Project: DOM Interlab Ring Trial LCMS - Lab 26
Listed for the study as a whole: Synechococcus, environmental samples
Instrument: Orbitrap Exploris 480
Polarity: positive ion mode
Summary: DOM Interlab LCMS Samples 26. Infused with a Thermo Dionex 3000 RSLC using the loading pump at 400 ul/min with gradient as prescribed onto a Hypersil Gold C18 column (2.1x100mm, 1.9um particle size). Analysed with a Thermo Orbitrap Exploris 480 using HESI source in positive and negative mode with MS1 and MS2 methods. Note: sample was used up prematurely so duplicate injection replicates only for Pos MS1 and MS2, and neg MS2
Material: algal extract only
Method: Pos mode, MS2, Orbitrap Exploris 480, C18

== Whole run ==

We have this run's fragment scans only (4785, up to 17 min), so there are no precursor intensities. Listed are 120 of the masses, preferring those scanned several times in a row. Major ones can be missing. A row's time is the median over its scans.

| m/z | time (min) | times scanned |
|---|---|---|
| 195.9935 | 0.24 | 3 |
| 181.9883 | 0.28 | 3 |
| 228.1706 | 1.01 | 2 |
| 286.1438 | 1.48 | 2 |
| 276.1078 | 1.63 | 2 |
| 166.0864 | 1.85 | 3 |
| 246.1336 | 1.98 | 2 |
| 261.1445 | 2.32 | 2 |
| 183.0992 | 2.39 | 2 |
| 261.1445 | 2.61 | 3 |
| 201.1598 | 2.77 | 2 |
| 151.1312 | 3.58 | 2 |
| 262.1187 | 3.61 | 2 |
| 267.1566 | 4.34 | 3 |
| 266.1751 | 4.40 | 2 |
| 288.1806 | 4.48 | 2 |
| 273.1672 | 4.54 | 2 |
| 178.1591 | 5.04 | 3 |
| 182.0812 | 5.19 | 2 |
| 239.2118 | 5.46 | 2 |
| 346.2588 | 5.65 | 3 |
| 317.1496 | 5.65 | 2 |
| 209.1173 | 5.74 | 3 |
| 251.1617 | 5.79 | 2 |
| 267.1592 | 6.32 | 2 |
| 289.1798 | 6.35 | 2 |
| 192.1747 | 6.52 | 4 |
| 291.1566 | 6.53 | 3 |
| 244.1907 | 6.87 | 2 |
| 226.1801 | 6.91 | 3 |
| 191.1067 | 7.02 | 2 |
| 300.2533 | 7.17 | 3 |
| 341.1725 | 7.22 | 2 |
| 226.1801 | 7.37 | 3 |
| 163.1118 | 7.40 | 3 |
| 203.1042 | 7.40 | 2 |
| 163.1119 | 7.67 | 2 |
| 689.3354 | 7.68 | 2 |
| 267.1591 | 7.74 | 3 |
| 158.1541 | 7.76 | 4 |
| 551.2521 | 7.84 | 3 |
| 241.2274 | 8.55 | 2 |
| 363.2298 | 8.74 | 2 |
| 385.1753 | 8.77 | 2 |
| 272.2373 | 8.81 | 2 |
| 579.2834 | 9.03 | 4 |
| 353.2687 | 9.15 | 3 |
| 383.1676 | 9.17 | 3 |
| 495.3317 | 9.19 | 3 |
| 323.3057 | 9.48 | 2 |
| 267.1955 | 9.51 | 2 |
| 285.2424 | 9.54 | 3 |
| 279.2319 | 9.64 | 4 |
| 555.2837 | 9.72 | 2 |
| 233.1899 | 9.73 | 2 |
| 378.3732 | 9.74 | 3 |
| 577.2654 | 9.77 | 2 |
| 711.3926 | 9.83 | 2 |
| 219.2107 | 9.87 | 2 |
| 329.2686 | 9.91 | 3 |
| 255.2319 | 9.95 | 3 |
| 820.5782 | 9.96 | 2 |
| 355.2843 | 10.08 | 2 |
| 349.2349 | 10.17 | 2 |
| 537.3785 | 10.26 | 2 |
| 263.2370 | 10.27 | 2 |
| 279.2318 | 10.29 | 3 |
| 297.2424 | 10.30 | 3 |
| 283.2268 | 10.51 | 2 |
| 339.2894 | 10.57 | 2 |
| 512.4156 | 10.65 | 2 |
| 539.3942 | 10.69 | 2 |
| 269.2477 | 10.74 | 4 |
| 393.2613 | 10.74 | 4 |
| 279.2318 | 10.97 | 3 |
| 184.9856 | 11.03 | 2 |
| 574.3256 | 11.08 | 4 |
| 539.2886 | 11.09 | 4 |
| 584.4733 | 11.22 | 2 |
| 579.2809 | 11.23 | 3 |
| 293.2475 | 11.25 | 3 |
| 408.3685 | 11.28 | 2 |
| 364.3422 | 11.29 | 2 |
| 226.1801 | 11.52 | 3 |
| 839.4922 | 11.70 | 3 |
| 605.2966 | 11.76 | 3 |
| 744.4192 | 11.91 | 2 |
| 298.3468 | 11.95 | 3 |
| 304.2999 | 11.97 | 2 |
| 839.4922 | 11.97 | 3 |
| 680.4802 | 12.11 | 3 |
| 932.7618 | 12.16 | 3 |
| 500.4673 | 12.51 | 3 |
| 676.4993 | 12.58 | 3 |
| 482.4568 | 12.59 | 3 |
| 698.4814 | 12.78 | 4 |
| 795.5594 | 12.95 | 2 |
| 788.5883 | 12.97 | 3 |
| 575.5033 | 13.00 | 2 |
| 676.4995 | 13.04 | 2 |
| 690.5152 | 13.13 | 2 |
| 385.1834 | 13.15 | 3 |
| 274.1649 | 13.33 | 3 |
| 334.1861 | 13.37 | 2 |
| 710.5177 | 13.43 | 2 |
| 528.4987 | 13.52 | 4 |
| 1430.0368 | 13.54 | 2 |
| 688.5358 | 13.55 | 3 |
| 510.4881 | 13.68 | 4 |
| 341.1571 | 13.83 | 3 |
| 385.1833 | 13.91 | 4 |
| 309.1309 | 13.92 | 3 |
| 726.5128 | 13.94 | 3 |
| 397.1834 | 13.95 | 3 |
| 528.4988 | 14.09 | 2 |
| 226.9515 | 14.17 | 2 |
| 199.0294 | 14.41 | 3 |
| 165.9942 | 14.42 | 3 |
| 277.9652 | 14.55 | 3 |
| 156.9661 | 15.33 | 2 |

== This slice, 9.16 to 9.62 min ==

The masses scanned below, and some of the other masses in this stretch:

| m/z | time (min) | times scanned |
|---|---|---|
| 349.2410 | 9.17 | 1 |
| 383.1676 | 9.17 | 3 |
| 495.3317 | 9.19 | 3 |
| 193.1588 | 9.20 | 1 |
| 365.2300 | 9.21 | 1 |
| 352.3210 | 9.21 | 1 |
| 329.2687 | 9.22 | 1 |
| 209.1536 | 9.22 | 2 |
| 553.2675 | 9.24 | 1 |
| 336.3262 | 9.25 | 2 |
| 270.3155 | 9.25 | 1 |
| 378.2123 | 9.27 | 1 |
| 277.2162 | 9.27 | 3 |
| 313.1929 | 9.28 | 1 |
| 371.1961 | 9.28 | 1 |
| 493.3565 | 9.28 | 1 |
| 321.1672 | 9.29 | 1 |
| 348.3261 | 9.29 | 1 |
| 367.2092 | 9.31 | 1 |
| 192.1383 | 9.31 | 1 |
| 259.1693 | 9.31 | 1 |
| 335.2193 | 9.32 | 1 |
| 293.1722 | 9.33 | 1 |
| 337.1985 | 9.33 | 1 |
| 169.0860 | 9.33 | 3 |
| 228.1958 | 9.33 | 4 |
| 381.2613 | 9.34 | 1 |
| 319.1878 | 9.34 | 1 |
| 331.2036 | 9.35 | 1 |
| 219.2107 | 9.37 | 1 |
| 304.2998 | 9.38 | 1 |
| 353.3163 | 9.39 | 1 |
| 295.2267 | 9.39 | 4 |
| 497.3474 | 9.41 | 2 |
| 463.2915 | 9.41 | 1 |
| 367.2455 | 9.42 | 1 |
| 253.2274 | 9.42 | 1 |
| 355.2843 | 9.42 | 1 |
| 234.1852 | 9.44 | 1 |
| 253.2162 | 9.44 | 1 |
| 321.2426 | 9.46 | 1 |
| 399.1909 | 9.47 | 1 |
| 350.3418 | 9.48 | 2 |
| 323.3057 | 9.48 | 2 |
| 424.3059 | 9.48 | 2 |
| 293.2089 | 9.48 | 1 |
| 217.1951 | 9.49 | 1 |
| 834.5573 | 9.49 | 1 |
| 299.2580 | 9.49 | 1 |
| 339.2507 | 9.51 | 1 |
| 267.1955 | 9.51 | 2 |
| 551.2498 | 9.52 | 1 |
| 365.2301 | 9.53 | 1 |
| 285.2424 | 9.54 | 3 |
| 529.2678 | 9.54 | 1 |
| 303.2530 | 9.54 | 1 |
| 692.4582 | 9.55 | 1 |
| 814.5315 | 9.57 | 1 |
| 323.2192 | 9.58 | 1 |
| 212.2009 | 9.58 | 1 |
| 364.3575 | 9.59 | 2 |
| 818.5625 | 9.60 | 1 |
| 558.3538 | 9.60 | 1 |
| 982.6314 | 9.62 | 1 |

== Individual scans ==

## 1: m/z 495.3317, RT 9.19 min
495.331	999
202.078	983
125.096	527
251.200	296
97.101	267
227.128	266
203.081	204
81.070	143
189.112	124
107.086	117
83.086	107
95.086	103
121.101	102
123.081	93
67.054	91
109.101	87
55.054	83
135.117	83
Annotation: Tentative formulas, best first: C28H47O7+, score 0.87. If right, neutral C28H46O7, [M+H]+. Under C28H47O7+: assigned ions: 251.200 C16H27O2+, 227.128 C12H19O4+, 189.112 C9H17O4+, 135.117 C10H15+, 125.096 C8H13O+, 123.081 C8H11O+, 121.101 C9H13+, 109.101 C8H13+, 107.086 C8H11+, 97.101 C7H13+, 95.086 C7H11+, 83.086 C6H11+, 81.070 C6H9+, 67.054 C5H7+, 55.054 C4H7+.

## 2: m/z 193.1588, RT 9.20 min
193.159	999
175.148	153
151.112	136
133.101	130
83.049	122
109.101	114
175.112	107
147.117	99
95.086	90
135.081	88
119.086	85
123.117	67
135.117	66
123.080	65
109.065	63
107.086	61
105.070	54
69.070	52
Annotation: The ion is C13H21O+. Estimated probability 1.00.
Annotated peaks: 69.070 C5H9+ | 83.049 C5H7O+ | 95.086 C7H11+ loss of C6H10O | 105.070 C8H9+ loss of C5H12O | 107.086 C8H11+ loss of C5H10O | 109.065 C7H9O+ loss of C6H12 | 109.101 C8H13+ loss of C5H8O | 119.086 C9H11+ loss of C4H10O | 123.080 C8H11O+ loss of C5H10 | 123.117 C9H15+ loss of C4H6O | 133.101 C10H13+ loss of C3H8O | 135.081 C9H11O+ loss of C4H10 | 135.117 C10H15+ loss of C3H6O | 147.117 C11H15+ loss of C2H6O | 151.112 C10H15O+ loss of C3H6 | 175.148 C13H19+ loss of H2O | 193.159 C13H21O+ precursor

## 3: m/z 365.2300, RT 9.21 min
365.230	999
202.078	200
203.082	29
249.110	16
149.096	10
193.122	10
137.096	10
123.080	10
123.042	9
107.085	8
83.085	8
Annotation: Ion formula probably C19H34NaO5+. Another ion of the same compound would help confirm this.

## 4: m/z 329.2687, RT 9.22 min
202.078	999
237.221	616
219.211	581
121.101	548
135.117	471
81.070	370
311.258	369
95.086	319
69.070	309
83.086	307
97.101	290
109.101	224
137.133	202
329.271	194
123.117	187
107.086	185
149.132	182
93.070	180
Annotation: The ion is C19H37O4+. Estimated probability 1.00. Class: Glycerolipids.
Annotated peaks: 69.070 C5H9+ | 81.070 C6H9+ | 83.086 C6H11+ | 93.070 C7H9+ | 95.086 C7H11+ | 97.101 C7H13+ | 107.086 C8H11+ | 109.101 C8H13+ | 121.101 C9H13+ | 123.117 C9H15+ | 135.117 C10H15+ | 137.133 C10H17+ | 149.132 C11H17+ | 219.211 C16H27+ | 237.221 C16H29O+ loss of C3H8O3 | 311.258 C19H35O3+ loss of H2O | 329.271 C19H37O4+ precursor

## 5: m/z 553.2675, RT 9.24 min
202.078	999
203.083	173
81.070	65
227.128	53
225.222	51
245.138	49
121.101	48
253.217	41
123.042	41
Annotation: Tentative formulas, best first: C32H38N2NaO5+, score 0.17. By mass alone: 81.070 C6H9+.

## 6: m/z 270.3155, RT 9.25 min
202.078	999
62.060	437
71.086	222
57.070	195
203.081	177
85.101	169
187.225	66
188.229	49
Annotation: The ion is C18H40N+. Much of the strong signal is not assigned to this ion.

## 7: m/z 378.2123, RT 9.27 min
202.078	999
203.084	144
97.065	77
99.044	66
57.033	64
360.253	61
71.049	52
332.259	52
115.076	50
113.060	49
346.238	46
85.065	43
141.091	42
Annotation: Ion formula probably C17H32NO8+. Estimated probability 0.59.
Possible structures for C17H28O8 [M+NH4]+ (probability): 19% C(OCC(COCC1CO1)(COCC1CO1)COCC1CO1)C1CO1 | 81% something else
Annotated peaks: 57.033 C3H5O+ | 71.049 C4H7O+ | 85.065 C5H9O+ | 97.065 C6H9O+ | 99.044 C5H7O2+ | 113.060 C6H9O2+ | 115.076 C6H11O2+ | 141.091 C8H13O2+

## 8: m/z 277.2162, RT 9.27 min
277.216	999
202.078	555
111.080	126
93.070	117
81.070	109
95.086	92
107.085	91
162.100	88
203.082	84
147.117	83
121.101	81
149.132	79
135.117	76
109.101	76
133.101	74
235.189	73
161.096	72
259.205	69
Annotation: The ion is C18H29O2+. Estimated probability 1.00.
Annotated peaks: 81.070 C6H9+ | 93.070 C7H9+ | 95.086 C7H11+ | 107.085 C8H11+ | 109.101 C8H13+ | 111.080 C7H11O+ | 121.101 C9H13+ | 133.101 C10H13+ | 135.117 C10H15+ | 147.117 C11H15+ | 149.132 C11H17+ | 161.096 C11H13O+ | 259.205 C18H27O+ loss of H2O | 277.216 C18H29O2+ precursor

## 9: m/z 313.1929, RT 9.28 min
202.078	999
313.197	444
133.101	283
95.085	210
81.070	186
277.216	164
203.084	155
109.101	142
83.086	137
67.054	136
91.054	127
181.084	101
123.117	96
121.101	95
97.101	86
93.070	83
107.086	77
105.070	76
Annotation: Neutral losses: HCl to 277.216. By mass alone: 133.101 C10H13+, 123.117 C9H15+, 121.101 C9H13+, 109.101 C8H13+, 107.086 C8H11+, 105.070 C8H9+, 97.101 C7H13+, 95.085 C7H11+, 93.070 C7H9+, 91.054 C7H7+, 83.086 C6H11+, 81.070 C6H9+, 67.054 C5H7+.

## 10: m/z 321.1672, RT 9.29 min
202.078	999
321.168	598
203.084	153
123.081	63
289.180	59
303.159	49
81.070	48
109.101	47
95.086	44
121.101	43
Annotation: The ion is C16H26NaO5+. Another ion of the same compound would help confirm this.

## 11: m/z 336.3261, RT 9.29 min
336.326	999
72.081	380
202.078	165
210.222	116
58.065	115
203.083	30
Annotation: The ion is C22H42NO+. Estimated probability 0.93.
Annotated peaks: 58.065 C3H8N+ | 72.081 C4H10N+ | 210.222 C14H28N+ | 336.326 C22H42NO+ precursor

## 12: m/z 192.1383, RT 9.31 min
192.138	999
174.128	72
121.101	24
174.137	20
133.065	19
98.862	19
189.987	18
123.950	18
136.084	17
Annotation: C12H18NO+; most likely C12H17NO as [M+H]+. No structure assigned. Estimated probability 0.93.
Possible structures for C12H17NO [M+H]+ (probability): 15% 4-ethyl-2-methyl-5,6,7,8-tetrahydroquinolin-5-ol, CCc1cc(C)nc2c1C(O)CCC2 | 7% Pentedrone, CCCC(NC)C(=O)c1ccccc1 | 6% 1,2,5,7a,8,9,10,11-octahydropyrrolo[2,1-j]quinolin-3-one, O=C1CCC23CCCCC2C=CCN13 | 72% something else
Annotated peaks: 121.101 C9H13+ loss of C3H5NO | 133.065 C9H9O+ loss of C3H9N | 174.128 C12H16N+ loss of H2O | 192.138 C12H18NO+ precursor

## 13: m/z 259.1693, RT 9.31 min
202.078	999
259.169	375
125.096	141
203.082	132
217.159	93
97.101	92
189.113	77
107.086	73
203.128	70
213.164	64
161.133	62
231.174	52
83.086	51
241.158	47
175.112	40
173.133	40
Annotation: Ion formula probably C17H23O2+. Much of the strong signal is not assigned to this ion.

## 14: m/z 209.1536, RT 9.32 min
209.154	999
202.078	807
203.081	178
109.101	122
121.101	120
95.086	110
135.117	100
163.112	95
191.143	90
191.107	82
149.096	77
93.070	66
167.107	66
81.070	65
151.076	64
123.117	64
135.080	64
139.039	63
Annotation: C13H21O2+; most likely C13H20O2 as [M+H]+. No structure assigned.

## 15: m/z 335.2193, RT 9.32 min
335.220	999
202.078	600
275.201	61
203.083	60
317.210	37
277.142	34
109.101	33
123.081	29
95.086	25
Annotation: Ion formula probably C18H32NaO4+. The call may need more than this one scan.

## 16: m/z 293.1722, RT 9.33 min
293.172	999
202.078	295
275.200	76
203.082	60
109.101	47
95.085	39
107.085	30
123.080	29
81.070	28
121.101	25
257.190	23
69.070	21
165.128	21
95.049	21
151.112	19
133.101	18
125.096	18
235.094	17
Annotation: The ion is C15H26NaO4+. Another ion of the same compound would help confirm this.

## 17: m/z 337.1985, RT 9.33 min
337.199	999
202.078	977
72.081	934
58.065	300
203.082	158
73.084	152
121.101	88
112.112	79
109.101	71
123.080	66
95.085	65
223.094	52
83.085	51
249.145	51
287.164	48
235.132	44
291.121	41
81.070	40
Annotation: The ion is C17H30NaO5+. Another ion of the same compound would help confirm this.

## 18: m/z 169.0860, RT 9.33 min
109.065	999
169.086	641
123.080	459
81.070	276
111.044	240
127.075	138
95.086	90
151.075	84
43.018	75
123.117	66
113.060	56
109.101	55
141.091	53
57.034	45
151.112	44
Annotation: C9H13O3+; most likely C9H12O3 as [M+H]+. No structure assigned. Estimated probability 0.83.
Possible structures for C9H12O3 [M+H]+ (probability): 27% 3-methyl-2-(3-oxobutyl)-2H-furan-5-one, CC(=O)CCC1OC(=O)C=C1C | 14% 3,5-dimethyl-5-(2-oxopropyl)furan-2-one, CC(=O)CC1(C)C=C(C)C(=O)O1 | 5% CC(=O)CCC1=C(C)COC1=O (in silico) | 54% something else
Annotated peaks: 43.018 C2H3O+ | 57.034 C3H5O+ | 81.070 C6H9+ loss of C3H4O3 | 95.086 C7H11+ loss of C2H2O3 | 109.065 C7H9O+ loss of C2H4O2 | 111.044 C6H7O2+ loss of C3H6O | 113.060 C6H9O2+ loss of C3H4O | 123.080 C8H11O+ loss of CH2O2 | 127.075 C7H11O2+ loss of C2H2O | 141.091 C8H13O2+ loss of CO | 151.075 C9H11O2+ loss of H2O | 169.086 C9H13O3+ precursor

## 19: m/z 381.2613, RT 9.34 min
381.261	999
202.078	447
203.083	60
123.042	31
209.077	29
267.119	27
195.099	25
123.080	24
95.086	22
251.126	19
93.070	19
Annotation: Ion formula probably C20H38NaO5+. Another ion of the same compound would help confirm this.

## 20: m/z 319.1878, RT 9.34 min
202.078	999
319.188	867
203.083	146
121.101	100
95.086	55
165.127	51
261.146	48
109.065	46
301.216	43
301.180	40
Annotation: The ion is C17H28NaO4+. Another ion of the same compound would help confirm this.

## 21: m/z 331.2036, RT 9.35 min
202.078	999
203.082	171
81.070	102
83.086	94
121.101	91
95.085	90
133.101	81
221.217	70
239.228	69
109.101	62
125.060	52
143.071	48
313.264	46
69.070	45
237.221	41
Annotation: By mass alone: 133.101 C10H13+, 125.060 C7H9O2+, 121.101 C9H13+, 109.101 C8H13+, 95.085 C7H11+, 83.086 C6H11+, 81.070 C6H9+.

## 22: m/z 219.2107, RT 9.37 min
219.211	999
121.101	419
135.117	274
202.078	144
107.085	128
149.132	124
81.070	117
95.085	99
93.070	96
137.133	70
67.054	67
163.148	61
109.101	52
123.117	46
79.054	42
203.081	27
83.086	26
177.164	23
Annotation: The ion is C16H27+. Estimated probability 1.00.
Annotated peaks: 67.054 C5H7+ | 79.054 C6H7+ | 81.070 C6H9+ | 83.086 C6H11+ | 93.070 C7H9+ | 95.085 C7H11+ | 107.085 C8H11+ | 109.101 C8H13+ | 121.101 C9H13+ loss of C7H14 | 123.117 C9H15+ loss of C7H12 | 135.117 C10H15+ loss of C6H12 | 137.133 C10H17+ loss of C6H10 | 149.132 C11H17+ loss of C5H10 | 163.148 C12H19+ loss of C4H8 | 177.164 C13H21+ loss of C3H6 | 219.211 C16H27+ precursor

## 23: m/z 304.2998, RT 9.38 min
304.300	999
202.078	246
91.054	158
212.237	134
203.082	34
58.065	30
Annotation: Ion formula probably C21H38N+. Estimated probability 0.82.
Annotated peaks: 58.065 C3H8N+ | 91.054 C7H7+ | 212.237 C14H30N+ loss of C7H8 | 304.300 C21H38N+ precursor

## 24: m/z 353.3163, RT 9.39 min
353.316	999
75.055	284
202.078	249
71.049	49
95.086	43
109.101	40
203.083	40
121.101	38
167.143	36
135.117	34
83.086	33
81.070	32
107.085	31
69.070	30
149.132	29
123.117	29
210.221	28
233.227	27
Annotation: Ion formula probably C21H41N2O2+. Another ion of the same compound would help confirm this. Estimated probability 0.65.
Annotated peaks: 69.070 C5H9+ | 71.049 C4H7O+ | 75.055 C2H7N2O+ | 81.070 C6H9+ | 83.086 C6H11+ | 95.086 C7H11+ | 107.085 C8H11+ | 109.101 C8H13+ | 121.101 C9H13+ | 123.117 C9H15+ | 135.117 C10H15+ | 149.132 C11H17+ | 167.143 C11H19O+ | 210.221 C14H28N+ | 233.227 C17H29+ | 353.316 C21H41N2O2+ precursor

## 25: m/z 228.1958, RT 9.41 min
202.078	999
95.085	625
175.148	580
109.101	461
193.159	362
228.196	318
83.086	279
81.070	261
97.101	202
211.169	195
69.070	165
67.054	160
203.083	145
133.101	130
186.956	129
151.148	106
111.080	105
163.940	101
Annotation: The ion is C13H26NO2+. Estimated probability 1.00.
Annotated peaks: 67.054 C5H7+ | 69.070 C5H9+ | 81.070 C6H9+ | 83.086 C6H11+ | 95.085 C7H11+ | 97.101 C7H13+ | 109.101 C8H13+ | 111.080 C7H11O+ | 133.101 C10H13+ | 151.148 C11H19+ loss of C2H7NO2 | 175.148 C13H19+ loss of 2 H2O + NH3 | 193.159 C13H21O+ loss of H2O + NH3 | 211.169 C13H23O2+ loss of NH3 | 228.196 C13H26NO2+ precursor

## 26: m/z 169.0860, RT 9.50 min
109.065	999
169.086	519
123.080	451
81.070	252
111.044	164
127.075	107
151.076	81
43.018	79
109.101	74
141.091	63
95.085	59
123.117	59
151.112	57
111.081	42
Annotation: C9H13O3+; most likely C9H12O3 as [M+H]+. No structure assigned. Estimated probability 0.83.
Possible structures for C9H12O3 [M+H]+ (probability): 27% 3-methyl-2-(3-oxobutyl)-2H-furan-5-one, CC(=O)CCC1OC(=O)C=C1C | 14% 3,5-dimethyl-5-(2-oxopropyl)furan-2-one, CC(=O)CC1(C)C=C(C)C(=O)O1 | 5% CC(=O)CCC1=C(C)COC1=O (in silico) | 54% something else
Annotated peaks: 43.018 C2H3O+ | 81.070 C6H9+ loss of C3H4O3 | 95.085 C7H11+ loss of C2H2O3 | 109.065 C7H9O+ loss of C2H4O2 | 111.044 C6H7O2+ loss of C3H6O | 111.081 C7H11O+ loss of C2H2O2 | 123.080 C8H11O+ loss of CH2O2 | 127.075 C7H11O2+ loss of C2H2O | 141.091 C8H13O2+ loss of CO | 151.076 C9H11O2+ loss of H2O | 169.086 C9H13O3+ precursor

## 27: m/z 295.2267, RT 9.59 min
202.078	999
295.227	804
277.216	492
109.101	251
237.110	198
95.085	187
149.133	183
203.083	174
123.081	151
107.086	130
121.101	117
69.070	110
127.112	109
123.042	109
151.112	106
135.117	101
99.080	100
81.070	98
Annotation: C18H31O3+; most likely C18H30O3 as [M+H]+. No structure assigned. Estimated probability 0.90.
Annotated peaks: 69.070 C5H9+ | 81.070 C6H9+ | 95.085 C7H11+ | 99.080 C6H11O+ | 107.086 C8H11+ | 109.101 C8H13+ | 121.101 C9H13+ | 123.081 C8H11O+ | 127.112 C8H15O+ | 135.117 C10H15+ | 149.133 C11H17+ | 151.112 C10H15O+ | 277.216 C18H29O2+ loss of H2O | 295.227 C18H31O3+ precursor

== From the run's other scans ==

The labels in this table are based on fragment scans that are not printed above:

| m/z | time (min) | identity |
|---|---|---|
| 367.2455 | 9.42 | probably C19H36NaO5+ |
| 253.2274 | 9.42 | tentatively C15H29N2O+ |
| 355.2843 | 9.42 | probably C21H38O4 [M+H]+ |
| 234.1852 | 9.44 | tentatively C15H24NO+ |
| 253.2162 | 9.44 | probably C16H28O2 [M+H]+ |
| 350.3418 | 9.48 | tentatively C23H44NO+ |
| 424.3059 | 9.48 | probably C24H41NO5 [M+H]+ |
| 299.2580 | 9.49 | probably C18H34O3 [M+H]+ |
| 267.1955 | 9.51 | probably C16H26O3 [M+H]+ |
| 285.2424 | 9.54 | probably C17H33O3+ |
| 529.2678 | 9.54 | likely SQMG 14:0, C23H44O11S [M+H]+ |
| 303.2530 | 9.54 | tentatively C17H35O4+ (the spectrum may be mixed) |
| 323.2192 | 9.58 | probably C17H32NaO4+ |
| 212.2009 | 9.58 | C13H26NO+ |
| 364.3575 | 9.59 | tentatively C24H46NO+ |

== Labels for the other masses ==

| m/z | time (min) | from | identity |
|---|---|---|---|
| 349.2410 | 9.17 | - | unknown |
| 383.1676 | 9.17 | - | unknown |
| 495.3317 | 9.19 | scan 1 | unknown |
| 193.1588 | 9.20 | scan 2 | C13H21O+ |
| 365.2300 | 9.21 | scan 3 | tentatively C19H34NaO5+ |
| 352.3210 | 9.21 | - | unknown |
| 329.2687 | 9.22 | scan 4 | C19H37O4+ |
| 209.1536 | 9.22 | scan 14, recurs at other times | probably C13H20O2 [M+H]+ (perhaps background, or a peak's tail) |
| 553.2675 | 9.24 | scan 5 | unknown |
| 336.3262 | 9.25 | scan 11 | C22H42NO+ |
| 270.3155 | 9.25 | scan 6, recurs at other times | probably C18H40N+ (the spectrum may be mixed) (perhaps background, or a peak's tail) |
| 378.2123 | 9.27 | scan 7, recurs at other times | tentatively C17H32NO8+ (perhaps background, or a peak's tail) |
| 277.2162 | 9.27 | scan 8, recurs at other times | C18H29O2+ (perhaps background, or a peak's tail) |
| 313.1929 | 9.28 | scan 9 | unknown |
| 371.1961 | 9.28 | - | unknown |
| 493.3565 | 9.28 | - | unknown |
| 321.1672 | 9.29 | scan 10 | probably C16H26NaO5+ |
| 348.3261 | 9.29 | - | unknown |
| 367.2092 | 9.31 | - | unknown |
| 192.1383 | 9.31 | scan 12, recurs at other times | probably C12H17NO [M+H]+ (perhaps background, or a peak's tail) |
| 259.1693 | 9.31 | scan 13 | tentatively C17H23O2+ (the spectrum may be mixed) |
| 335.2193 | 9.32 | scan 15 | tentatively C18H32NaO4+ |
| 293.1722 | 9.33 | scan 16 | probably C15H26NaO4+ |
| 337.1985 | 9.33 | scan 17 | probably C17H30NaO5+ |
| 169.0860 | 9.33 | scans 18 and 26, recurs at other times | probably C9H12O3 [M+H]+ (perhaps background, or a peak's tail) |
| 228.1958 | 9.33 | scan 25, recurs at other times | C13H26NO2+ (perhaps background, or a peak's tail) |
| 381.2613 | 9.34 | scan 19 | tentatively C20H38NaO5+ |
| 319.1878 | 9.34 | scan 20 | probably C17H28NaO4+ |
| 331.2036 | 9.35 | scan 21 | unknown |
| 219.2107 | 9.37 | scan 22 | C16H27+ |
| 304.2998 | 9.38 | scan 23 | tentatively C21H38N+ |
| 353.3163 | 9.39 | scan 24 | tentatively C21H41N2O2+ |
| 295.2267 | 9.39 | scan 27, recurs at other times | probably C18H30O3 [M+H]+ (perhaps background, or a peak's tail) |
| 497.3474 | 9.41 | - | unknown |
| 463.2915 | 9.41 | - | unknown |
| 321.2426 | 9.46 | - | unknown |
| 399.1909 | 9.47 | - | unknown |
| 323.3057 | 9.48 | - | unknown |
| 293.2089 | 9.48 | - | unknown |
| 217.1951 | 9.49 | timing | probably [M+H-2H2O]+ of the molecule that gives 253.2162 (C16H28O2) |
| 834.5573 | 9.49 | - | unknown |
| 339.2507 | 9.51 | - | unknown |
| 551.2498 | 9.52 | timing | probably [M+Na]+ of the molecule that gives 529.2678 (likely SQMG 14:0) |
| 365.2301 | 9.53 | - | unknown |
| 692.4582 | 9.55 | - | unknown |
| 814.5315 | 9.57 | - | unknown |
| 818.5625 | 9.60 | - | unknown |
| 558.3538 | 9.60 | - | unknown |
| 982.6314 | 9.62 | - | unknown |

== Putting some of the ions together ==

- At 9.44 min, 2 masses probably come from one molecule, C16H28O2: 253.2162 [M+H]+ and 217.1951 [M+H-2H2O]+.
- At 9.54 min, 2 masses probably come from one molecule, likely SQMG 14:0 (C23H44O11S): 529.2678 [M+H]+ and 551.2498 [M+Na]+.